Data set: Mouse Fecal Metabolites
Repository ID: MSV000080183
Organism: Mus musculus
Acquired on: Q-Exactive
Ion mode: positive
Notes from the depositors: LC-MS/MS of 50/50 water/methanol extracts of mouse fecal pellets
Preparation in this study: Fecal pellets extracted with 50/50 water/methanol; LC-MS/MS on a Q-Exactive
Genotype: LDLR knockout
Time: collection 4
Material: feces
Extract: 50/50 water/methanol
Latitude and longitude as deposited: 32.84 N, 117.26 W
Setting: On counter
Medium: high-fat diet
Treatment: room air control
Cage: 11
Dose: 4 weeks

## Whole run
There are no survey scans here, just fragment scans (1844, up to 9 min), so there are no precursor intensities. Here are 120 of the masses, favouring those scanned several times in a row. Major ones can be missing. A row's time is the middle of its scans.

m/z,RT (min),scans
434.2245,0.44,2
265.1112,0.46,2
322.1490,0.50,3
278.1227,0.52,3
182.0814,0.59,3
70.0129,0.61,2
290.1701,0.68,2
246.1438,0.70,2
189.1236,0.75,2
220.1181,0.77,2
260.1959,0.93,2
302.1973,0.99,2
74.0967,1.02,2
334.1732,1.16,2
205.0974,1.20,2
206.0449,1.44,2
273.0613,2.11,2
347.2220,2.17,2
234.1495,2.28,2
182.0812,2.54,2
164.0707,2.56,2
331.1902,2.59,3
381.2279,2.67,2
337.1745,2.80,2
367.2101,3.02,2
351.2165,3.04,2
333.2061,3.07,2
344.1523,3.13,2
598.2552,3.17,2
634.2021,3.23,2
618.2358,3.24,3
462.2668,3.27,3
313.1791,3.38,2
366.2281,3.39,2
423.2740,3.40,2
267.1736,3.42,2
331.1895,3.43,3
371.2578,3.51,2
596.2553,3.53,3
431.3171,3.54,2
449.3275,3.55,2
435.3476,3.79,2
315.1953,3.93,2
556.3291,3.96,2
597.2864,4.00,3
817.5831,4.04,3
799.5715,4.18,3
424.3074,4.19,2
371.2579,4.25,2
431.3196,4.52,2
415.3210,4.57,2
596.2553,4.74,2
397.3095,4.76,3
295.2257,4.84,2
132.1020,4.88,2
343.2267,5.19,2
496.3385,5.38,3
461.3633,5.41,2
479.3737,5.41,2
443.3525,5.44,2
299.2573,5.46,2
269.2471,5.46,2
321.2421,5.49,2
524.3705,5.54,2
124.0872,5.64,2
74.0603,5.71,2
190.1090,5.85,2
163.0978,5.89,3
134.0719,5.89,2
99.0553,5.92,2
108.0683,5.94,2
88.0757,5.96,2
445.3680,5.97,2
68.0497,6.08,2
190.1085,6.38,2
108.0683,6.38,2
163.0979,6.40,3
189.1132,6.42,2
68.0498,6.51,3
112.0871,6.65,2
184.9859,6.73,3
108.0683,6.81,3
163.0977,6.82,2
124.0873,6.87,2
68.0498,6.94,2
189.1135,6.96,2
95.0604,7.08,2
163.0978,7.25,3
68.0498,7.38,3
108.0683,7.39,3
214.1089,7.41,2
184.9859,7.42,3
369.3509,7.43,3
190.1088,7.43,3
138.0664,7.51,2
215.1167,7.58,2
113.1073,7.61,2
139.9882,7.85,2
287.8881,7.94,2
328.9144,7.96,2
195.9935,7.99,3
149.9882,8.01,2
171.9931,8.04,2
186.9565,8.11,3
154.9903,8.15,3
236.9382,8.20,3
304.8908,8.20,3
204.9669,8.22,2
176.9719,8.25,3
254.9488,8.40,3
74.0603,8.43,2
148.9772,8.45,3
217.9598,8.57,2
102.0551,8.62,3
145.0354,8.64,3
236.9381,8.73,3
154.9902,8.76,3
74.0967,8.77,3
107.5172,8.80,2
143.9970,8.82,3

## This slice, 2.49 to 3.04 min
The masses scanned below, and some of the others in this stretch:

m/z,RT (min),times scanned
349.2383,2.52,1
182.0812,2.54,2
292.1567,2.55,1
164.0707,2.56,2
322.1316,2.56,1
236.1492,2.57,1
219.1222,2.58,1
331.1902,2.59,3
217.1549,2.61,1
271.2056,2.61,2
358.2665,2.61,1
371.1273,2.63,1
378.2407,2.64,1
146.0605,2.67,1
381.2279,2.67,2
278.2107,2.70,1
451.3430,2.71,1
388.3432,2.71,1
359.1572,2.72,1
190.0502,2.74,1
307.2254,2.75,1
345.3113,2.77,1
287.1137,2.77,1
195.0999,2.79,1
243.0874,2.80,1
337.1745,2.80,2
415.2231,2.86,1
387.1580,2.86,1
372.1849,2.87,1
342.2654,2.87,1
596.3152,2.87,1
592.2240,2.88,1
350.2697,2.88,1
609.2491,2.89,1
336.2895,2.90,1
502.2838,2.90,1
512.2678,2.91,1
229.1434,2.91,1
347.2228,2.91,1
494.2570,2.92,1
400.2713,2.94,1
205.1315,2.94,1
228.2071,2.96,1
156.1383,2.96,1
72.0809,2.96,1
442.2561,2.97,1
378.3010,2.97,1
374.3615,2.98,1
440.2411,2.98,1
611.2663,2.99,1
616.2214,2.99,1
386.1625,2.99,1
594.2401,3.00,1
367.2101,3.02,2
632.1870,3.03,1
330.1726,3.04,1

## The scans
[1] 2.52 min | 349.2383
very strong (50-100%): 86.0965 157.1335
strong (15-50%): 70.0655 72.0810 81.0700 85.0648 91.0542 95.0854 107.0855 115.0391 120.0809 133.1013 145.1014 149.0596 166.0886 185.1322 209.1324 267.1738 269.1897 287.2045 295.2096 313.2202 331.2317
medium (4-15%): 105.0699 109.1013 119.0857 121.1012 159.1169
By mass alone: 159.1169 C12H15+, 145.1014 C11H13+, 133.1013 C10H13+, 121.1012 C9H13+, 120.0809 C8H10N+, 119.0857 C9H11+, 115.0391 C5H7O3+, 109.1013 C8H13+, 107.0855 C8H11+, 105.0699 C8H9+, 95.0854 C7H11+, 91.0542 C7H7+, 86.0965 C5H12N+, 81.0700 C6H9+, 72.0810 C4H10N+, 70.0655 C4H8N+. Possible markers: 120.0809 (phenylalanine immonium), 91.0542 (benzyl or tropylium), 86.0965 (leucine or isoleucine immonium).

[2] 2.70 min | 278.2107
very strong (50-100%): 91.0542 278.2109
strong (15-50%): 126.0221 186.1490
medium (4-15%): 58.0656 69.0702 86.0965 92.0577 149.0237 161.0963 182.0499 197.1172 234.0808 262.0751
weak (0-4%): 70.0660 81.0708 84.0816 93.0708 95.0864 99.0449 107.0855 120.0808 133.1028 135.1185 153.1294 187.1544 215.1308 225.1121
Ion C17H28NO2+, likely [M]+ of C17H28NO2; structure open. Confidence 0.86.
Assigned peaks:
- 278.2109 precursor
- 186.1490 C10H20NO2+ (loss of C7H8)
- 161.0963 C11H13O+
- 120.0808 C8H10N+
- 107.0855 C8H11+
- 99.0449 C5H7O2+
- 95.0864 C7H11+
- 93.0708 C7H9+
- 91.0542 C7H7+
- 86.0965 C5H12N+
- 84.0816 C5H10N+
- 81.0708 C6H9+
- 70.0660 C4H8N+
- 69.0702 C5H9+
- 58.0656 C3H8N+
Possible structures for C17H28NO2 [M]+ (probability):
- C[N+](C)(CCCCCCCC(=O)O)Cc1ccccc1 (in silico): 0.17
- something else: 0.83

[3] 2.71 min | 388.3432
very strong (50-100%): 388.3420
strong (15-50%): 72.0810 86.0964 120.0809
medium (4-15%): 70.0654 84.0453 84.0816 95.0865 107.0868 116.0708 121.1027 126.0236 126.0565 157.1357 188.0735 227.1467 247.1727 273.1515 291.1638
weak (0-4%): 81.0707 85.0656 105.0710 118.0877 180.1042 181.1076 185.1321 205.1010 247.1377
Formula candidates: C22H46NO4+ 0.48. By mass alone: 120.0809 C8H10N+, 116.0708 C5H10NO2+, 105.0710 C8H9+, 95.0865 C7H11+, 86.0964 C5H12N+, 85.0656 C5H9O+, 84.0816 C5H10N+, 84.0453 C4H6NO+, 81.0707 C6H9+, 72.0810 C4H10N+, 70.0654 C4H8N+. Possible markers: 120.0809 (phenylalanine immonium), 86.0964 (leucine or isoleucine immonium), 84.0816 (lysine or pipecolate immonium).

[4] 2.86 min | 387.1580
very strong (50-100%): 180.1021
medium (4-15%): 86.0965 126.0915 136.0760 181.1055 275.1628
Formula candidates: C17H27N2O6S+ 0.17. By mass alone: 86.0965 C5H12N+.

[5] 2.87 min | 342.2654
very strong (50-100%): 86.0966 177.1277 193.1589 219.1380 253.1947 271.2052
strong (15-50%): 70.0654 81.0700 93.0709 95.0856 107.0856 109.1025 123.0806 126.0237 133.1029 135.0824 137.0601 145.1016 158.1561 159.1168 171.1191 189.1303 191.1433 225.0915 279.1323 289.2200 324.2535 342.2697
Best ion formula, uncertain: C19H36NO4+. The call may need more than this one scan. Confidence 0.56.
Assigned peaks:
- 324.2535 C19H34NO3+ (loss of H2O)
- 271.2052 C19H27O+
- 253.1947 C19H25+
- 193.1589 C13H21O+
- 177.1277 C12H17O+
- 159.1168 C12H15+
- 145.1016 C11H13+
- 137.0601 C8H9O2+
- 123.0806 C8H11O+
- 107.0856 C8H11+
- 95.0856 C7H11+
- 93.0709 C7H9+
- 86.0966 C5H12N+
- 81.0700 C6H9+
- 70.0654 C4H8N+

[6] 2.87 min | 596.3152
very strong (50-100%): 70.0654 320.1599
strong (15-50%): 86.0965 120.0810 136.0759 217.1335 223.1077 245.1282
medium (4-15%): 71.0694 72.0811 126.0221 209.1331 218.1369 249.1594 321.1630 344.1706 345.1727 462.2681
By mass alone: 120.0810 C8H10N+, 86.0965 C5H12N+, 70.0654 C4H8N+. Possible markers: 120.0810 (phenylalanine immonium), 86.0965 (leucine or isoleucine immonium), 70.0654 (proline immonium).

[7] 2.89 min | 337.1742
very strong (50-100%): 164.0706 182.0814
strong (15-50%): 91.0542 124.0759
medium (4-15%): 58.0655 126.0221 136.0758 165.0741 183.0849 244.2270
Ion C17H25N2O5+, likely [M+H]+ of C17H24N2O5; structure open. A better scan would help confirm this. Confidence 0.75.
Assigned peaks:
- 182.0814 C9H12NO3+
- 164.0706 C9H10NO2+
- 136.0758 C8H10NO+
- 124.0759 C7H10NO+
- 91.0542 C7H7+
- 58.0655 C3H8N+

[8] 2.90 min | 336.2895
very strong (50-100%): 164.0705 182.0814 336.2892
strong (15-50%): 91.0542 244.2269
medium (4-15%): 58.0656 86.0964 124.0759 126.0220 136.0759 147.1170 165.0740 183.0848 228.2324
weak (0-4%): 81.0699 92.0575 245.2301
The ion is C21H38NO2+.

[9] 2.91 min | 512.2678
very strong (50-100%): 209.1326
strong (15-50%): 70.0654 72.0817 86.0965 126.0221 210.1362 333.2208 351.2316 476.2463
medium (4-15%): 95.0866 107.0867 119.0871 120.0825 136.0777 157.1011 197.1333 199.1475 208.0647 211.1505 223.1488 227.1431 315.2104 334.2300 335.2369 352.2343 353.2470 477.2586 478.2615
Best ion formula, uncertain: C26H42NO7S+. Confidence 0.78. Class: Steroids and steroid derivatives.
Assigned peaks:
- 476.2463 C26H38NO5S+ (loss of 2 H2O)
- 353.2470 C24H33O2+
- 351.2316 C24H31O2+
- 335.2369 C24H31O+
- 333.2208 C24H29O+
- 315.2104 C24H27+
- 227.1431 C16H19O+
- 223.1488 C17H19+
- 211.1505 C13H23S+
- 209.1326 C16H17+
- 208.0647 C7H14NO4S+
- 199.1475 C15H19+
- 197.1333 C15H17+
- 157.1011 C12H13+
- 126.0221 C2H8NO3S+
- 107.0867 C8H11+
- 95.0866 C7H11+
- 86.0965 C5H12N+
- 72.0817 C4H10N+
- 70.0654 C4H8N+

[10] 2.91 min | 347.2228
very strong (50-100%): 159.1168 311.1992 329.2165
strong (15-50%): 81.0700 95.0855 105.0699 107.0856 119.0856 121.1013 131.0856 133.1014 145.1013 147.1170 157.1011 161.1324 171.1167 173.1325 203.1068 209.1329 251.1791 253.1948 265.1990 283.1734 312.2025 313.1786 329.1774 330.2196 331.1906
Ion C21H31O4+, likely [M+H]+ of C21H30O4; structure open. Confidence 0.82.
Assigned peaks:
- 331.1906 C20H27O4+ (loss of CH4)
- 313.1786 C20H25O3+
- 311.1992 C21H27O2+ (loss of 2 H2O)
- 253.1948 C19H25+ (loss of C2H6O4)
- 251.1791 C19H23+
- 203.1068 C13H15O2+
- 173.1325 C13H17+
- 171.1167 C13H15+
- 161.1324 C12H17+
- 159.1168 C12H15+
- 157.1011 C12H13+
- 147.1170 C11H15+
- 145.1013 C11H13+
- 133.1014 C10H13+
- 131.0856 C10H11+
- 121.1013 C9H13+
- 119.0856 C9H11+
- 107.0856 C8H11+
- 105.0699 C8H9+
- 95.0855 C7H11+
- 81.0700 C6H9+

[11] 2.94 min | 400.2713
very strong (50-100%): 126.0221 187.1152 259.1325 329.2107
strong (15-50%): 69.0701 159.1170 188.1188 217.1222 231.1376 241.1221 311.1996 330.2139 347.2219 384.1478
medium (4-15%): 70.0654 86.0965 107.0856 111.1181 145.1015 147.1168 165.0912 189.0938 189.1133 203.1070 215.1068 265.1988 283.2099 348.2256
Best ion formula, uncertain: C21H38NO6+. A better scan would help confirm this. Much of the strong signal is not assigned to this ion.

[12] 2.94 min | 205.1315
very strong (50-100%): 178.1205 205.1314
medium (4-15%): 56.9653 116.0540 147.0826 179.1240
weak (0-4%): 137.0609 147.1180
Best ion formula, uncertain: C10H18N2NaO+. Confidence 0.85.
Assigned peaks:
- 205.1314 precursor
- 178.1205 C9H17NNaO+ (loss of HCN)

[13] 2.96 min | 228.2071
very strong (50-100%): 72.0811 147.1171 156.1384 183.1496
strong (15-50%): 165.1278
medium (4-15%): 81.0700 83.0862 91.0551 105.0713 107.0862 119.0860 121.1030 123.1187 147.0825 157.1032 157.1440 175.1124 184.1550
Best ion formula, uncertain: C12H26N3O+. The call may need more than this one scan. Confidence 0.80.
Assigned peaks:
- 183.1496 C10H19N2O+ (loss of C2H7N)
- 156.1384 C9H18NO+ (loss of C3H8N2)
- 119.0860 C9H11+
- 107.0862 C8H11+
- 91.0551 C7H7+
- 83.0862 C6H11+
- 81.0700 C6H9+
- 72.0811 C4H10N+

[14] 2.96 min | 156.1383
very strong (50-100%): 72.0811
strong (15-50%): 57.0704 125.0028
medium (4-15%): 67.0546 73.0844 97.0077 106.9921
Ion C9H18NO+, likely [M+H]+ of C9H17NO; structure open. Confidence 0.80.
Assigned peaks:
- 72.0811 C4H10N+ (loss of C5H8O)
- 67.0546 C5H7+ (loss of C4H11NO)
- 57.0704 C4H9+ (loss of C5H9NO)

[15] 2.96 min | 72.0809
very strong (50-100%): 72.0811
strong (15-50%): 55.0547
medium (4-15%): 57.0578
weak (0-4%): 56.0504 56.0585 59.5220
The ion is C4H10N+. Confidence 1.00.
Assigned peaks:
- 72.0811 precursor
- 56.0504 C3H6N+ (loss of CH4)
- 55.0547 C4H7+ (loss of NH3)

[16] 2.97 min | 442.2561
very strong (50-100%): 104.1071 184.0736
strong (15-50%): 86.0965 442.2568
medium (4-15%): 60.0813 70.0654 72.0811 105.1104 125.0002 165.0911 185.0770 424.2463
Tentatively the lipid LPC 11:0;O (C19H40NO8P, [M+H]+). Confidence 0.60.
Assigned peaks:
- 442.2568 precursor
- 424.2463 C19H39NO7P+ (loss of H2O)
- 184.0736 C5H15NO4P+
- 165.0911 C10H13O2+
- 125.0002 C2H6O4P+
- 104.1071 C5H14NO+
- 86.0965 C5H12N+
- 72.0811 C4H10N+
- 70.0654 C4H8N+
- 60.0813 C3H10N+

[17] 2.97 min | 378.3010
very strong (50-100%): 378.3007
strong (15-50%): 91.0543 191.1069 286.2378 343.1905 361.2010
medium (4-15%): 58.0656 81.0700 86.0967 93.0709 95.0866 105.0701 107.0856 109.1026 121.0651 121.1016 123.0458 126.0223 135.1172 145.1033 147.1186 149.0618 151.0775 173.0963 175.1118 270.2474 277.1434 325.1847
Ion C23H40NO3+, likely [M]+ of C23H40NO3; structure open. Confidence 0.73.
Assigned peaks:
- 378.3007 precursor
- 286.2378 C16H32NO3+ (loss of C7H8)
- 191.1069 C12H15O2+
- 175.1118 C12H15O+
- 173.0963 C12H13O+
- 135.1172 C10H15+
- 121.1016 C9H13+
- 121.0651 C8H9O+
- 107.0856 C8H11+
- 105.0701 C8H9+
- 95.0866 C7H11+
- 93.0709 C7H9+
- 91.0543 C7H7+
- 86.0967 C5H12N+
- 81.0700 C6H9+
- 58.0656 C3H8N+
Possible structures for C23H40NO3 [M]+ (probability):
- C[N+](C)(CCCCCCCCCCCCC(O)C(=O)O)Cc1ccccc1 (in silico): 0.13
- something else: 0.87

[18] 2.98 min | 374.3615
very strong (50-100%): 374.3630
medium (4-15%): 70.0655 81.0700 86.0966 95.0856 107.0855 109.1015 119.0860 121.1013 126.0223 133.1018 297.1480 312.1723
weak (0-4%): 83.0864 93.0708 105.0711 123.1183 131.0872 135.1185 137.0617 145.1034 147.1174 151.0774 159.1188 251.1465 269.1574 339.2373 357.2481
By mass alone: 147.1174 C11H15+, 133.1018 C10H13+, 121.1013 C9H13+, 119.0860 C9H11+, 109.1015 C8H13+, 107.0855 C8H11+, 105.0711 C8H9+, 95.0856 C7H11+, 93.0708 C7H9+, 86.0966 C5H12N+, 83.0864 C6H11+, 81.0700 C6H9+, 70.0655 C4H8N+. Possible markers: 86.0966 (leucine or isoleucine immonium), 70.0655 (proline immonium).

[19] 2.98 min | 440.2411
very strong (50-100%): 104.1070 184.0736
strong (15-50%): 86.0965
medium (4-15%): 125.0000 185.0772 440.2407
Tentatively the lipid PC 11:0 (C19H38NO8P, [M+H]+). Confidence 0.94.
Assigned peaks:
- 440.2407 precursor
- 184.0736 C5H15NO4P+
- 125.0000 C2H6O4P+
- 104.1070 C5H14NO+
- 86.0965 C5H12N+

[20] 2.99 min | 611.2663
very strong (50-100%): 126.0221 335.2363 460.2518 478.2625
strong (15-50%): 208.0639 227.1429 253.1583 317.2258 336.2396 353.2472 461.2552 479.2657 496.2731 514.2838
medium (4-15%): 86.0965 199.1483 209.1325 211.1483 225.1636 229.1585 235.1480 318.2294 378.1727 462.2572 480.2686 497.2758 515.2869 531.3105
Ion C26H47N2O10S2+, likely [M+NH4]+ of C26H43NO10S2; structure open. Confidence 0.84. Class: Steroids and steroid derivatives.
Assigned peaks:
- 531.3105 C26H47N2O7S+ (loss of SO3)
- 514.2838 C26H44NO7S+ (loss of H3NO3S)
- 496.2731 C23H46NO6S2+
- 229.1585 C16H21O+
- 227.1429 C16H19O+
- 225.1636 C17H21+
- 211.1483 C16H19+
- 208.0639 C7H14NO4S+
- 199.1483 C15H19+
- 126.0221 C2H8NO3S+
- 86.0965 C5H12N+

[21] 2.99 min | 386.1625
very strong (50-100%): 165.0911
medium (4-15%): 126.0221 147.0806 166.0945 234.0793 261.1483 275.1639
[M+H]+ of C18H27NO6S; best candidate, uncertain: alpha-CEHC taurine, Cc1c(C)c2c(c(C)c1O)CCC(C)(CCC(=O)NCCS(=O)(=O)O)O2. Confidence 0.67. Class: Benzopyrans.
Assigned peaks:
- 275.1639 C17H23O3+
- 261.1483 C16H21O3+
- 234.0793 C9H16NO4S+
- 165.0911 C10H13O2+
- 147.0806 C10H11O+
- 126.0221 C2H8NO3S+
Possible structures for C18H27NO6S [M+H]+ (probability):
- alpha-CEHC taurine, Cc1c(C)c2c(c(C)c1O)CCC(C)(CCC(=O)NCCS(=O)(=O)O)O2: 0.67
- something else: 0.33

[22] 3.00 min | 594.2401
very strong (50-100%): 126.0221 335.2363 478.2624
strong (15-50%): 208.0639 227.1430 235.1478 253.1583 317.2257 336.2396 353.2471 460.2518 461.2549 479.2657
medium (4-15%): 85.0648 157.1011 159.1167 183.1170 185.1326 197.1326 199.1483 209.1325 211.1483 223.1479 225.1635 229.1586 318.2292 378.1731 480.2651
Comes out with scan 20, and together they fit one molecule, C26H43NO10S2, as [M+NH4]+ there and [M+H]+ here. So this ion is probably C26H44NO10S2+.
Assigned peaks:
- 378.1731 C20H28NO4S+
- 353.2471 C24H33O2+
- 335.2363 C24H31O+
- 317.2257 C24H29+
- 253.1583 C18H21O+
- 235.1478 C18H19+
- 229.1586 C16H21O+
- 227.1430 C16H19O+
- 225.1635 C17H21+
- 223.1479 C17H19+
- 211.1483 C16H19+
- 209.1325 C16H17+
- 208.0639 C7H14NO4S+
- 199.1483 C15H19+
- 197.1326 C15H17+
- 185.1326 C14H17+
- 183.1170 C14H15+
- 159.1167 C12H15+
- 157.1011 C12H13+
- 126.0221 C2H8NO3S+
- 85.0648 C5H9O+
Possible structures for C26H43NO10S2 [M+H]+ (probability):
- CC(CCC(=O)NCCS(=O)(=O)O)C1CCC2C3C(=O)CC4CC(OS(=O)(=O)O)CCC4(C)C3CC(O)C12C (in silico): 0.04
- CC(CCC(=O)NCCS(=O)(=O)O)C1CCC2C3C(OS(=O)(=O)O)CC4CC(=O)CCC4(C)C3CC(O)C12C (in silico): 0.03
- CC(CCC(=O)NCCS(=O)(=O)O)C1CCC2C3C(O)CC4CC(=O)CCC4(C)C3CC(OS(=O)(=O)O)C12C (in silico): 0.03
- something else: 0.90

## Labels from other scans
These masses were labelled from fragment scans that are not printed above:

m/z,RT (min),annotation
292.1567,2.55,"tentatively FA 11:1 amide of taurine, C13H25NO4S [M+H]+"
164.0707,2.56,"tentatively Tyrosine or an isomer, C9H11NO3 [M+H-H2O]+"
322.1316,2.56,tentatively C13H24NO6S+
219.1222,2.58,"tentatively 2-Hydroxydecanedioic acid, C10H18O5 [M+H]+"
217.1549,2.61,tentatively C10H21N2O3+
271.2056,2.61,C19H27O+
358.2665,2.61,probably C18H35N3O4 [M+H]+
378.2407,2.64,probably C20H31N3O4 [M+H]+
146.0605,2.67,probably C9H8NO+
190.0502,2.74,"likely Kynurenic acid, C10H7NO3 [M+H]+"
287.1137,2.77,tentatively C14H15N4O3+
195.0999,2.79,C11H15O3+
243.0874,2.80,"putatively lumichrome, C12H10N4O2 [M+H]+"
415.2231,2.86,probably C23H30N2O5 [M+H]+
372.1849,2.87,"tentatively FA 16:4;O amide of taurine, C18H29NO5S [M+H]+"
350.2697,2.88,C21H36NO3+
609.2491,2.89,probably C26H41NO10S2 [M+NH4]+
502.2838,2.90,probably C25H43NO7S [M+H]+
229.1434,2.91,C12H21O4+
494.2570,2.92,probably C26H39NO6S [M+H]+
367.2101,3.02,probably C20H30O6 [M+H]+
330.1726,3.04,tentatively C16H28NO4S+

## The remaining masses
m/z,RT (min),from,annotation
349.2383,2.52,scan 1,unknown
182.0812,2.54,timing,probably [M+H]+ of the molecule that gives 164.0707 (tentatively Tyrosine or an isomer)
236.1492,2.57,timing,probably [M+NH4]+ of the molecule that gives 219.1222 (tentatively 2-Hydroxydecanedioic acid)
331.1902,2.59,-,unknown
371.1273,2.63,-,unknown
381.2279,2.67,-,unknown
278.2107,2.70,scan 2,probably C17H28NO2 [M]+
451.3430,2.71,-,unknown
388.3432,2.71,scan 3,unknown
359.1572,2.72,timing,probably [M+Na]+ of the molecule that gives 337.1745 (C17H24N2O5)
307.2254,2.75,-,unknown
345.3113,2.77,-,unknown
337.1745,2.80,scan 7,probably C17H24N2O5 [M+H]+
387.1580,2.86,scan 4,unknown
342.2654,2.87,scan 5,tentatively C19H36NO4+
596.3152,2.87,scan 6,unknown
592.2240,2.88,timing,probably [M+H]+ of the molecule that gives 609.2491 (C26H41NO10S2)
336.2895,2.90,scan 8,probably C21H38NO2+
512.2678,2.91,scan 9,tentatively C26H42NO7S+
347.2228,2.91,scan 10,probably C21H30O4 [M+H]+
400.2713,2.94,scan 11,tentatively C21H38NO6+ (the spectrum may be mixed)
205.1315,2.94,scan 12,tentatively C10H18N2NaO+
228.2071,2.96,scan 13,tentatively C12H26N3O+
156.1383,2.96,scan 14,probably C9H17NO [M+H]+
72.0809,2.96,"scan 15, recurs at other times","C4H10N+ (perhaps background, or a peak's tail)"
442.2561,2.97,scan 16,"tentatively LPC 11:0;O, C19H40NO8P [M+H]+"
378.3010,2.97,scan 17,probably C23H40NO3 [M]+
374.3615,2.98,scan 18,unknown
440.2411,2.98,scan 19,"tentatively PC 11:0, C19H38NO8P [M+H]+"
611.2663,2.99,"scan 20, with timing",probably [M+NH4]+ of the molecule that gives 594.2401 (C26H43NO10S2)
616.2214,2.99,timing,probably [M+Na]+ of the molecule that gives 594.2401 (C26H43NO10S2)
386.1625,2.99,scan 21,"tentatively alpha-CEHC taurine, C18H27NO6S [M+H]+"
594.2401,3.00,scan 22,probably C26H43NO10S2 [M+H]+
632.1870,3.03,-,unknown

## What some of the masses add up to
- At 2.56 min, 2 masses probably come from one molecule, tentatively Tyrosine or an isomer (C9H11NO3): 164.0707 [M+H-H2O]+ and 182.0812 [M+H]+.
- At 2.58 min, 2 masses probably come from one molecule, tentatively 2-Hydroxydecanedioic acid (C10H18O5): 219.1222 [M+H]+ and 236.1492 [M+NH4]+.
- At 2.80 min, 2 masses probably come from one molecule, C17H24N2O5: 337.1745 [M+H]+ and 359.1572 [M+Na]+.
- At 2.89 min, 2 masses probably come from one molecule, C26H41NO10S2: 609.2491 [M+NH4]+ and 592.2240 [M+H]+.
- At 3.00 min, 3 masses probably come from one molecule, C26H43NO10S2: 594.2401 [M+H]+, 616.2214 [M+Na]+ and 611.2663 [M+NH4]+.